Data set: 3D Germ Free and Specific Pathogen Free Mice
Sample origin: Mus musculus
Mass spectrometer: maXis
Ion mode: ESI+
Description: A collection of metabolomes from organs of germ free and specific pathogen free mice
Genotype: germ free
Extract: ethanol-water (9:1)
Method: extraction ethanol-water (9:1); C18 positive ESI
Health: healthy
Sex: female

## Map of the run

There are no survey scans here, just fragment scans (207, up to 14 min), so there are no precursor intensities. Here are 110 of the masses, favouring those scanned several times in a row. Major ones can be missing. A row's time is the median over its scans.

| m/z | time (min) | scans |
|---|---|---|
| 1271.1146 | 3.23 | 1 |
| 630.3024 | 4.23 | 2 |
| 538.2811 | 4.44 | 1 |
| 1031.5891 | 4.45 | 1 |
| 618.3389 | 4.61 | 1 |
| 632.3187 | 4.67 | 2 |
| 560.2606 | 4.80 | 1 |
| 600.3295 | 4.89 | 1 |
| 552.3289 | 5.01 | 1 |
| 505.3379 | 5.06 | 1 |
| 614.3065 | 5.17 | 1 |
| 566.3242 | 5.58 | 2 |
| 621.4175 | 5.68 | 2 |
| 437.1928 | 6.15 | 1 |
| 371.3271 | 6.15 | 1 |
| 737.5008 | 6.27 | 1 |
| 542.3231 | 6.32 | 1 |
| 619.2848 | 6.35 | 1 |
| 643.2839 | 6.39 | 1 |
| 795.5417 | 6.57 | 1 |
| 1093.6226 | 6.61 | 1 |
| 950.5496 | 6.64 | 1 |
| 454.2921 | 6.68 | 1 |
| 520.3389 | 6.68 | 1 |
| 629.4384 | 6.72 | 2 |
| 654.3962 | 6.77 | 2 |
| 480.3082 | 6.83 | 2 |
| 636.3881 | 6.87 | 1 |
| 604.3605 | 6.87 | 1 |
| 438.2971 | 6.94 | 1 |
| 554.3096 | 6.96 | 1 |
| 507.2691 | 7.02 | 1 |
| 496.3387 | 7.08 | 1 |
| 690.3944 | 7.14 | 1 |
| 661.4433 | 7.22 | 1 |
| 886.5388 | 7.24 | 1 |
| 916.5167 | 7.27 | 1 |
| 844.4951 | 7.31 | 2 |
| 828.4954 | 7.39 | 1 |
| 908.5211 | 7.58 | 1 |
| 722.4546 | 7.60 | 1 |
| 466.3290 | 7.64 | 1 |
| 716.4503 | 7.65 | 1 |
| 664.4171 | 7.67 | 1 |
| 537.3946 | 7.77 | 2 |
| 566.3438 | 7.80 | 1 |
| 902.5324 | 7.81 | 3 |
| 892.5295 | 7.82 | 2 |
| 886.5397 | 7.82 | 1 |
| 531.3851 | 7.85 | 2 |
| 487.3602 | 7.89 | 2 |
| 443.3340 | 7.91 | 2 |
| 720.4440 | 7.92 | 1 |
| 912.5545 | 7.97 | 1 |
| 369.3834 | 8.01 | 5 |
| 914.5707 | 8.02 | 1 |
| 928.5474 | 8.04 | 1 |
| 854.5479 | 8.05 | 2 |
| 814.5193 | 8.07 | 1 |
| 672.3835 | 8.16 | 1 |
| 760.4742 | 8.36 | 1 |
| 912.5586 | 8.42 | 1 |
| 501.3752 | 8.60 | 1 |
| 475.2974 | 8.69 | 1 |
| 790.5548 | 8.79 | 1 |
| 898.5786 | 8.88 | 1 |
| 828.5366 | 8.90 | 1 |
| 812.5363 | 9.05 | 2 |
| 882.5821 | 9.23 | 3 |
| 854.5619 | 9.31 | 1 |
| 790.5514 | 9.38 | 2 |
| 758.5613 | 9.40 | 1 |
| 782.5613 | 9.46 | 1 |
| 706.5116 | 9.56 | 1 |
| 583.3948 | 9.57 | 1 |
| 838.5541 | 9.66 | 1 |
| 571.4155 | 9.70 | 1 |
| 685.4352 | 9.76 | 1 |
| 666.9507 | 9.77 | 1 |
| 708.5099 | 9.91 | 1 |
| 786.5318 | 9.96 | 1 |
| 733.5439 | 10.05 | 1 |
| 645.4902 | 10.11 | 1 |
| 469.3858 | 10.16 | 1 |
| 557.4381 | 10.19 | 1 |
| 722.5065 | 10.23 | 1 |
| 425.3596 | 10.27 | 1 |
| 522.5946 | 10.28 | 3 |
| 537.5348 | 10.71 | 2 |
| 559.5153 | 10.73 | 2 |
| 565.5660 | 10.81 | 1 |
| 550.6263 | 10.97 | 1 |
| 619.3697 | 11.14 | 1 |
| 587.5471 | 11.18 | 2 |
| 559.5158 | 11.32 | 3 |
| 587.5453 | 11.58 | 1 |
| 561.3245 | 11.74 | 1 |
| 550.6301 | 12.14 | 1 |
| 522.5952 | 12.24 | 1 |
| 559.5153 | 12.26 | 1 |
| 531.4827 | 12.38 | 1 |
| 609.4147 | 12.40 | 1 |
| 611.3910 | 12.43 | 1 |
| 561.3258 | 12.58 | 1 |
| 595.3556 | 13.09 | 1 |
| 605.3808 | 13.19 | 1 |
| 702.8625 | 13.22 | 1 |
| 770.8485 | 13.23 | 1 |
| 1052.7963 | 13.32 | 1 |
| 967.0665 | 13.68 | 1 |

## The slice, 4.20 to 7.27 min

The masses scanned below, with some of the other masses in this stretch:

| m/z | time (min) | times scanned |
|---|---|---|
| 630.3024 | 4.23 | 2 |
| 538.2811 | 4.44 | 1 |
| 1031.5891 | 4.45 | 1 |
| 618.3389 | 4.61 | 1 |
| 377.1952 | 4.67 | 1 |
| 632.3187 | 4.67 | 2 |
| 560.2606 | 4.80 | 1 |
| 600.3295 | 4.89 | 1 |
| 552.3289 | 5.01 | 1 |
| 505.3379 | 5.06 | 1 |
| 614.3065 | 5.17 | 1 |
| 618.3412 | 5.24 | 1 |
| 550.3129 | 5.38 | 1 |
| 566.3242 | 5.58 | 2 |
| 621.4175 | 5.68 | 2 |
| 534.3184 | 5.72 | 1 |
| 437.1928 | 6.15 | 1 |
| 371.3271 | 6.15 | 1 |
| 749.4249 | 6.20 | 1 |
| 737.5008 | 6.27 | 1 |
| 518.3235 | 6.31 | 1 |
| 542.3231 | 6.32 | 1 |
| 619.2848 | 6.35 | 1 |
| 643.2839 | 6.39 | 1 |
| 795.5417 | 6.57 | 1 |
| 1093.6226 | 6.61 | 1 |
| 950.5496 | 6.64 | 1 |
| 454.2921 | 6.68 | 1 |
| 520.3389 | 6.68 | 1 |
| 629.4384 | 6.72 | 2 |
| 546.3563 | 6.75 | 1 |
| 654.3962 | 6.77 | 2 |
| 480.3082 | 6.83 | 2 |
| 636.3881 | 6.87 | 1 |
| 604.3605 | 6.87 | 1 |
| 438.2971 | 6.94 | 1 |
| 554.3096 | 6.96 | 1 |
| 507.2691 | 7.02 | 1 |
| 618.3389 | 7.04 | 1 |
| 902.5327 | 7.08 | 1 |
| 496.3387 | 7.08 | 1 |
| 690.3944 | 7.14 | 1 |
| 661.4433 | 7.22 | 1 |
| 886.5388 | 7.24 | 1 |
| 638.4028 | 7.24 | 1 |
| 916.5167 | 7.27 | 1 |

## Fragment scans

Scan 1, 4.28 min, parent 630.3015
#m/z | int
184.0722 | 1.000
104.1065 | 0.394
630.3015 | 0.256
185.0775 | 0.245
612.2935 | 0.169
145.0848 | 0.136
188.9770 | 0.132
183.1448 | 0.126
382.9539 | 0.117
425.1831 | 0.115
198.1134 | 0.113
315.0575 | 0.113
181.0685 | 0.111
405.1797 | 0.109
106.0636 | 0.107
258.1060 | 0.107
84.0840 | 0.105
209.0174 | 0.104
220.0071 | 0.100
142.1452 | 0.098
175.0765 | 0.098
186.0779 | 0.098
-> Mass differences fit H2O to 612.2935. Fragments with one fitting formula: 104.1065 C5H14NO+. Commonly read as 104.1065 (choline), though other structures fit.

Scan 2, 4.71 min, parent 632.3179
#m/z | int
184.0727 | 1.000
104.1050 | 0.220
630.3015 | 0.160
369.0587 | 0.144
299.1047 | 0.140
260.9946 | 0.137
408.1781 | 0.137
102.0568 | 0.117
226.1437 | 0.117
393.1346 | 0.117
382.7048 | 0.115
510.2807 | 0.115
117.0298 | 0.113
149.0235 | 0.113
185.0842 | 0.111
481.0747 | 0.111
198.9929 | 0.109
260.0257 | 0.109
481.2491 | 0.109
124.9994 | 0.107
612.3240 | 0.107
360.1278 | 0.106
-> Ion formula probably C30H51NO11P+.
Annotated peaks:
- 510.2807 C23H45NO9P+
- 481.2491 C29H38O4P+
- 408.1781 C17H31NO8P+
- 369.0587 C12H18O11P+
- 299.1047 C14H20O5P+
- 226.1437 C12H20NO3+
- 185.0842 C12H11NO+•
- 149.0235 C8H5O3+
- 124.9994 C2H6O4P+

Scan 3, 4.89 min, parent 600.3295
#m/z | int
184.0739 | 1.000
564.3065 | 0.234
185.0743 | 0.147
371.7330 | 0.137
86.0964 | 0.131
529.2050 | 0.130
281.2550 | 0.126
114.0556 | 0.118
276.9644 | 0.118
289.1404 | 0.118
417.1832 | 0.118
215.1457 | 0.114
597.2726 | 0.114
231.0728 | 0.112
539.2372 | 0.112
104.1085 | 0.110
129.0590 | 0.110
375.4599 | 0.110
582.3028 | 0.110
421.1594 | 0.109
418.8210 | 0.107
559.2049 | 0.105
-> Ion formula probably C30H51NO9P+.

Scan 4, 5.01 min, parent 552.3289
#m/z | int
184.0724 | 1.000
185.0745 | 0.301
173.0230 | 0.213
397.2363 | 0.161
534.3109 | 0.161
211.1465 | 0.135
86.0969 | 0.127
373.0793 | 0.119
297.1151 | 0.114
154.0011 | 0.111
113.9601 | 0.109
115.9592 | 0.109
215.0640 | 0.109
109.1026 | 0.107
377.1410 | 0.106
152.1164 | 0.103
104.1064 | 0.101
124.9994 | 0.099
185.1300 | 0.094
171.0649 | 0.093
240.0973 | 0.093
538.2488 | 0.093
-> Ion formula probably C26H51NO9P+.
Annotated peaks:
- 397.2363 C18H38O7P+
- 211.1465 C9H24O3P+
- 171.0649 C8H11O4+
- 124.9994 C2H6O4P+
- 104.1064 C5H14NO+
- 86.0969 C5H12N+

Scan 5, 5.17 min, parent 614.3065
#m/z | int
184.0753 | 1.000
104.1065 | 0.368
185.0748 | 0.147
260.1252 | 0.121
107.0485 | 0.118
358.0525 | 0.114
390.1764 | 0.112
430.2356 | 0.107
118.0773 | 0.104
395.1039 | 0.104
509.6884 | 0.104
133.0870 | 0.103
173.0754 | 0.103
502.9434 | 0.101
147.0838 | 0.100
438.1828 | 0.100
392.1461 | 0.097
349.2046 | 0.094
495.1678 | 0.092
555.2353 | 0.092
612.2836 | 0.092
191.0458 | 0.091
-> Ion formula probably C28H50NNaO10P+. Another ion of the same compound would help confirm this.
Annotated peaks:
- 555.2353 C25H41NaO10P+
- 107.0485 C7H7O+
- 104.1065 C5H14NO+

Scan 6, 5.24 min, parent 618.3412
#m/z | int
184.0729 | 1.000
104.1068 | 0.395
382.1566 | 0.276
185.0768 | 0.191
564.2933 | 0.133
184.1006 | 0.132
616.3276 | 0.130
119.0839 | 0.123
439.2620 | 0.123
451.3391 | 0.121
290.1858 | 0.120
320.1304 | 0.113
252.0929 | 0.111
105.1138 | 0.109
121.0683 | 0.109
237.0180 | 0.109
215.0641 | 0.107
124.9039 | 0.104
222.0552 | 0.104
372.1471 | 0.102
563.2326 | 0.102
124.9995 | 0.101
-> Ion formula probably C30H53NO10P+.
Annotated peaks:
- 564.2933 C26H47NO10P+
- 451.3391 C27H47O5+
- 439.2620 C24H40O5P+
- 290.1858 C18H26O3+•
- 222.0552 C14H8NO2+
- 124.9995 C2H6O4P+
- 104.1068 C5H14NO+

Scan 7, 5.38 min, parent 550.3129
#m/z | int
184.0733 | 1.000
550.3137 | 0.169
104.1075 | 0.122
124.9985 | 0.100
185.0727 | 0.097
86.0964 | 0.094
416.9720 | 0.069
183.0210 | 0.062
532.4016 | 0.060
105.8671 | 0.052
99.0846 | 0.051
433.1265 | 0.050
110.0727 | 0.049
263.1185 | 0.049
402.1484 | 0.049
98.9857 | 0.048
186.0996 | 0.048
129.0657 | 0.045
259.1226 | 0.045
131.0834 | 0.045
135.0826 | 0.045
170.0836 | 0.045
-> A weak lead: PC 18:1;O2, C26H50NO10P, [M+H-H2O]+.
Annotated peaks:
- 550.3137 precursor
- 183.0210 C8H8O3P+
- 104.1075 C5H14NO+
- 86.0964 C5H12N+

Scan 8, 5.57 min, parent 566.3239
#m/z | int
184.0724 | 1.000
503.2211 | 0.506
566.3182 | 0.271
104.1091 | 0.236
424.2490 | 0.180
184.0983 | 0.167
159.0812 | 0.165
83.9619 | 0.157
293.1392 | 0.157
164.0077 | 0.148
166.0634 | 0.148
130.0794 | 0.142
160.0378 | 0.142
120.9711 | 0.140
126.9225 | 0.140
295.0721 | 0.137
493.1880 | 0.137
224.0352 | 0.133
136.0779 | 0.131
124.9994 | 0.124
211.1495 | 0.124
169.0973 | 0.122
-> Ion formula probably C30H49NO7P+. Another ion of the same compound would help confirm this.

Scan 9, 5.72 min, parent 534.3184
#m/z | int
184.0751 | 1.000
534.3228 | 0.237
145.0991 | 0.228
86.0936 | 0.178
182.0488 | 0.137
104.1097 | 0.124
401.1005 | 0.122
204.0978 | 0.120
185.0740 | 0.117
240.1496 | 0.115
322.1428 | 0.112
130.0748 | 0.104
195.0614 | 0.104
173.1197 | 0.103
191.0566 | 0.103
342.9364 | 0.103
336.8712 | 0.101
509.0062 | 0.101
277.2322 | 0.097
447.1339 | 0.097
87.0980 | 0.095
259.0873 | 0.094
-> Ion formula probably C26H49NO8P+. Likely class: Glycerophospholipids.
Annotated peaks:
- 534.3228 precursor
- 322.1428 C13H25NO6P+
- 191.0566 C10H9NO3+•
- 173.1197 C12H15N+•

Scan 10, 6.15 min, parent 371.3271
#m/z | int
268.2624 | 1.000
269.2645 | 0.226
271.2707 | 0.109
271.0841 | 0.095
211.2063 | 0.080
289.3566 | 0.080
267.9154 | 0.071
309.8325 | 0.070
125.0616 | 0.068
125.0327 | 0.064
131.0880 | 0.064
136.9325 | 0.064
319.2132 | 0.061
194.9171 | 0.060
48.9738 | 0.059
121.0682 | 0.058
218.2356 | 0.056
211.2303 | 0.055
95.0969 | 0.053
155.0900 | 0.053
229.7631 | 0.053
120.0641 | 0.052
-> Ion formula probably C21H43N2O3+.
Annotated peaks:
- 268.2624 C17H34NO+
- 211.2063 C14H27O+

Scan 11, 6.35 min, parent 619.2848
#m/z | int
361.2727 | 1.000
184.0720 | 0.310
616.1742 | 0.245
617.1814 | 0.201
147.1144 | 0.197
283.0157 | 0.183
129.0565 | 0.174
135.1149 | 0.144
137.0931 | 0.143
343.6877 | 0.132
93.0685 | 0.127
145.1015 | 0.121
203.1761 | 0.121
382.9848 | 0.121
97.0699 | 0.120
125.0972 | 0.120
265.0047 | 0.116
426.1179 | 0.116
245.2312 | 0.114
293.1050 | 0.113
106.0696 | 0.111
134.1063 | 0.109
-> Fragments with one fitting formula: 145.1015 C11H13+.

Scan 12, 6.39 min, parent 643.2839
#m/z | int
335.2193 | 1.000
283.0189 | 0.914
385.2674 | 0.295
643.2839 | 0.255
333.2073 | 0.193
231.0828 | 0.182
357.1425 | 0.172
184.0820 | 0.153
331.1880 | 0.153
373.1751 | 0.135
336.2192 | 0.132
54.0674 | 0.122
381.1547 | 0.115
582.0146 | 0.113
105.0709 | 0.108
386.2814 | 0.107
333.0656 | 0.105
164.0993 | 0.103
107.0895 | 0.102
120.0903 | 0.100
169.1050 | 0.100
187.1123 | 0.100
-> A weak lead: LPI 20:4, C29H49O12P, [M+Na]+. A better scan would help confirm this.
Annotated peaks:
- 643.2839 precursor
- 381.1547 C19H25O8+
- 357.1425 C15H27NaO6P+
- 335.2193 C18H32NaO4+
- 333.2073 C20H29O4+
- 283.0189 C6H13NaO9P+
- 231.0828 C8H16NaO6+
- 187.1123 C13H15O+
- 105.0709 C8H9+

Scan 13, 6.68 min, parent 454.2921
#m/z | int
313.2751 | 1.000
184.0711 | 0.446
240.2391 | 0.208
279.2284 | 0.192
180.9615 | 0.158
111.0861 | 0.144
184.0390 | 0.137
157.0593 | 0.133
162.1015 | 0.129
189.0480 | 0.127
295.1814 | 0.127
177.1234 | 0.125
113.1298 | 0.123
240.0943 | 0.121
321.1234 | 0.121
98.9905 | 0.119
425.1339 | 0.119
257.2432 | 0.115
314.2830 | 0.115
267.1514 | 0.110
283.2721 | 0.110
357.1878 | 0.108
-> Ion formula probably C21H45NO7P+.

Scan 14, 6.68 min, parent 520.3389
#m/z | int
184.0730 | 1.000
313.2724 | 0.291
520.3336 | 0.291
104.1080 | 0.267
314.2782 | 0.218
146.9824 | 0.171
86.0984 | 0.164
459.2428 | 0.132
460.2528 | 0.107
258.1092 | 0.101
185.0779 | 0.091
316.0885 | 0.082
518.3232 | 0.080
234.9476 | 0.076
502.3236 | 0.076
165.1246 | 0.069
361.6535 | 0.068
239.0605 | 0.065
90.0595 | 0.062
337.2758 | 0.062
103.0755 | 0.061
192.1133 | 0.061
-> A weak lead: LPC 18:2, C26H50NO7P, [M+H]+. A better scan would help confirm this.
Annotated peaks:
- 520.3336 precursor
- 313.2724 C19H37O3+
- 258.1092 C8H21NO6P+
- 103.0755 C5H11O2+

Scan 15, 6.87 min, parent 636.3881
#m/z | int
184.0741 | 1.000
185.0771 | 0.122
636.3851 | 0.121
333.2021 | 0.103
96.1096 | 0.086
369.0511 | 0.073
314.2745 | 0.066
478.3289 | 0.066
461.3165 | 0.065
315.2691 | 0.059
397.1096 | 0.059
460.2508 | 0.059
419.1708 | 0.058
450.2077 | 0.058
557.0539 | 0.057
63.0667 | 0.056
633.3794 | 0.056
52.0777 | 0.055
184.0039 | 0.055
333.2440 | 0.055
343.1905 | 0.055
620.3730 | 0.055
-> Ion formula probably C31H59NO10P+. Likely class: Glycerophospholipids.
Annotated peaks:
- 636.3851 precursor
- 478.3289 C24H49NO6P+
- 461.3165 C28H46O3P+
- 343.1905 C21H27O4+
- 333.2440 C21H33O3+
- 315.2691 C22H35O+

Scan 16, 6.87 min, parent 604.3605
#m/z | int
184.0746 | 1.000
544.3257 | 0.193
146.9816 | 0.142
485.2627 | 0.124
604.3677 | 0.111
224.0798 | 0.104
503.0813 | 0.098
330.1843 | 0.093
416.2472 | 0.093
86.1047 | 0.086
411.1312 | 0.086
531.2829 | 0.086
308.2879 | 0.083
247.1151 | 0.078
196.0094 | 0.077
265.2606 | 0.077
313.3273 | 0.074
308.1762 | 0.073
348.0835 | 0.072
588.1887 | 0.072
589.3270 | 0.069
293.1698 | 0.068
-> Ion formula probably C30H55NO9P+. A better scan would help confirm this.
Annotated peaks:
- 604.3677 precursor
- 348.0835 C13H19NO8P+

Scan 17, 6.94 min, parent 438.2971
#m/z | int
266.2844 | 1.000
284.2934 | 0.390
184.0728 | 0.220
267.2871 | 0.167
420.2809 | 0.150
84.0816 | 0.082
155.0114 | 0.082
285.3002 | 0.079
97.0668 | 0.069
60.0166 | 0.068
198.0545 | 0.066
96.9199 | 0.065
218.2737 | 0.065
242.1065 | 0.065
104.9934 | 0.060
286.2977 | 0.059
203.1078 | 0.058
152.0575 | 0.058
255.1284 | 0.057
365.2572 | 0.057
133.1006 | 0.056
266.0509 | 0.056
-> A weak lead: LPE O-16:1, C21H44NO6P, [M+H]+.
Annotated peaks:
- 284.2934 C18H38NO+
- 266.2844 C18H36N+
- 203.1078 C13H15O2+
- 155.0114 C3H8O5P+
- 133.1006 C10H13+
- 84.0816 C5H10N+

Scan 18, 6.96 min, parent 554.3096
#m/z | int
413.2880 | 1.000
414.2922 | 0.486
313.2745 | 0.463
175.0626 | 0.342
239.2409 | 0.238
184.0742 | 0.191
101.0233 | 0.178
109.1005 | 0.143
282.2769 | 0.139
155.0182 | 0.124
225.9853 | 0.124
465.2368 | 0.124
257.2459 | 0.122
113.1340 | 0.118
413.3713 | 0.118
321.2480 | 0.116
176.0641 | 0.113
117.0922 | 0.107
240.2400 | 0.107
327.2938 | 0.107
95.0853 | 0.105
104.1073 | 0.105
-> Ion formula probably C25H49NO10P+. Likely class: Glycerophospholipids.
Annotated peaks:
- 413.2880 C23H41O6+
- 327.2938 C23H37N+•
- 313.2745 C19H37O3+
- 257.2459 C16H33O2+
- 175.0626 C10H9NO2+•
- 109.1005 C8H13+
- 104.1073 C5H14NO+
- 101.0233 C4H5O3+
- 95.0853 C7H11+

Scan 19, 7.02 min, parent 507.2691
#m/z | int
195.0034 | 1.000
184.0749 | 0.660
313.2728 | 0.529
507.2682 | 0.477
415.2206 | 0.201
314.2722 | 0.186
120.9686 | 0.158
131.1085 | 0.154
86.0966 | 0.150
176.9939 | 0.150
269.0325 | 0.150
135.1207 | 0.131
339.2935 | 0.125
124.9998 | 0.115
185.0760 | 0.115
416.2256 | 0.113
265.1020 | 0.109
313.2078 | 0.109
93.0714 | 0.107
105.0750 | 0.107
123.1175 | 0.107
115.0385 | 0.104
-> Fragments with one fitting formula: 123.1175 C9H15+, 115.0385 C5H7O3+, 86.0966 C5H12N+.

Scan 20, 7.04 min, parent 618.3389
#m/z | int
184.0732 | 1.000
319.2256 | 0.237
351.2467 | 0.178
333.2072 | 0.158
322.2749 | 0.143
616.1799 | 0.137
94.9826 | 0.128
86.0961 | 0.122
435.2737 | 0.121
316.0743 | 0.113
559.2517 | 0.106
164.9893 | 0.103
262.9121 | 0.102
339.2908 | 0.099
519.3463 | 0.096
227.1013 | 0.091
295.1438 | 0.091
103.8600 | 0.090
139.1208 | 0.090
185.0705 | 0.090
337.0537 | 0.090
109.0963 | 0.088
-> Ion formula probably C30H53NO10P+.
Annotated peaks:
- 519.3463 C27H52O7P+
- 435.2737 C25H39O6+
- 339.2908 C21H39O3+
- 333.2072 C20H29O4+
- 322.2749 C20H36NO2+
- 319.2256 C20H31O3+
- 86.0961 C5H12N+

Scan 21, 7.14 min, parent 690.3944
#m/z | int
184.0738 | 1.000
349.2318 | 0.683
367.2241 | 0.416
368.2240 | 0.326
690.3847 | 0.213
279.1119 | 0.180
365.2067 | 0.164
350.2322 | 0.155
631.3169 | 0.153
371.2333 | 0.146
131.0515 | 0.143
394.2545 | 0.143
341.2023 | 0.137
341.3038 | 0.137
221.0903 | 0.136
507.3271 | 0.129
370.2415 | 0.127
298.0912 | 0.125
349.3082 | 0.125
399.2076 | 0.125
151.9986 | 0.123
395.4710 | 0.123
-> A weak lead: PC 26:4;O3, C34H60NO11P, [M+H]+. A better scan would help confirm this.
Annotated peaks:
- 371.2333 C20H36O4P+
- 368.2240 C23H30NO3+
- 367.2241 C17H36O6P+
- 365.2067 C17H34O6P+
- 349.3082 C23H41O2+
- 341.3038 C21H41O3+
- 298.0912 C13H16NO7+

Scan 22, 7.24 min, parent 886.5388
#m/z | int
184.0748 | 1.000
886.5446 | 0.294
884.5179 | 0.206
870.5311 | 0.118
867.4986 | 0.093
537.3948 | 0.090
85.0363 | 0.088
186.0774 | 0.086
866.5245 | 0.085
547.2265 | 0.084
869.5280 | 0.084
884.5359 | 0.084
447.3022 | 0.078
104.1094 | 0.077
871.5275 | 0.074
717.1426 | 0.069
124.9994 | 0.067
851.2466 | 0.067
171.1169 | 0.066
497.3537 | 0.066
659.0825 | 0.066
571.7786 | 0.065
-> Ion formula probably C46H81NO13P+. A better scan would help confirm this.
Annotated peaks:
- 886.5446 precursor
- 537.3948 C35H53O4+
- 171.1169 C13H15+
- 124.9994 C2H6O4P+

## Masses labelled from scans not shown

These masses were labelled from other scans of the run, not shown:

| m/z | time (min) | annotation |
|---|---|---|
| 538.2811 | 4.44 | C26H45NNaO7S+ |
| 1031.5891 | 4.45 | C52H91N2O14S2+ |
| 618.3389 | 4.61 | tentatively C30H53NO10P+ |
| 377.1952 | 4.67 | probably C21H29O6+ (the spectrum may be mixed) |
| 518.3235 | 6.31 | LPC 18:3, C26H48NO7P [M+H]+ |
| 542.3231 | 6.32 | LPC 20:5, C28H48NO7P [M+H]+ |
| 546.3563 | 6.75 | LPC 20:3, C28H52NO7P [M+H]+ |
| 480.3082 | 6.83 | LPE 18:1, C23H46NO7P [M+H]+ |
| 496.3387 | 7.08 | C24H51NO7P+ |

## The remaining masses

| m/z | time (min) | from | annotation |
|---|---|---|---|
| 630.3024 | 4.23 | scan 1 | not assigned |
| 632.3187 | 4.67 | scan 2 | tentatively C30H51NO11P+ |
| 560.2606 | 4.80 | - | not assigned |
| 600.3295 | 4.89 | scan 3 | tentatively C30H51NO9P+ |
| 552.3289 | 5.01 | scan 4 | tentatively C26H51NO9P+ |
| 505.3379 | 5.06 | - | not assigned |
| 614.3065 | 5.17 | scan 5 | tentatively C28H50NNaO10P+ |
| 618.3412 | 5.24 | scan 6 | tentatively C30H53NO10P+ |
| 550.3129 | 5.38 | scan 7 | tentatively PC 18:1;O2, C26H50NO10P [M+H-H2O]+ |
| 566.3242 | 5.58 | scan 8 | tentatively C30H49NO7P+ |
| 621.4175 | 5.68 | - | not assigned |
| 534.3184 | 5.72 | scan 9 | tentatively C26H49NO8P+ |
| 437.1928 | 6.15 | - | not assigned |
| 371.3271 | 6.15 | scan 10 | tentatively C21H43N2O3+ |
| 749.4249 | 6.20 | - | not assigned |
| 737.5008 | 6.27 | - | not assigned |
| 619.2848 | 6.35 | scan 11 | not assigned |
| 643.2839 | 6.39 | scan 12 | tentatively LPI 20:4, C29H49O12P [M+Na]+ |
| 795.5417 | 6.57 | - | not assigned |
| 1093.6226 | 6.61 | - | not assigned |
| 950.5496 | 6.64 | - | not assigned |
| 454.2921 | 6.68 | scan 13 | tentatively C21H45NO7P+ |
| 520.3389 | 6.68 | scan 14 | tentatively LPC 18:2, C26H50NO7P [M+H]+ |
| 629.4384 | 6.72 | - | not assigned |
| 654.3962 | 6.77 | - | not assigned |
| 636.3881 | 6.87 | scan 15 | tentatively C31H59NO10P+ |
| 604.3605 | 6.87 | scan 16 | tentatively C30H55NO9P+ |
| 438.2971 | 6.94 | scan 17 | tentatively LPE O-16:1, C21H44NO6P [M+H]+ |
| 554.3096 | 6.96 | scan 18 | tentatively C25H49NO10P+ |
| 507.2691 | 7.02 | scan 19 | not assigned |
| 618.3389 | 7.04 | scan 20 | tentatively C30H53NO10P+ |
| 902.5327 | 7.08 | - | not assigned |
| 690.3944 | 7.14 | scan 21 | tentatively PC 26:4;O3, C34H60NO11P [M+H]+ |
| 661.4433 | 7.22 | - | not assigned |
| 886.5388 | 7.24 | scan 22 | tentatively C46H81NO13P+ |
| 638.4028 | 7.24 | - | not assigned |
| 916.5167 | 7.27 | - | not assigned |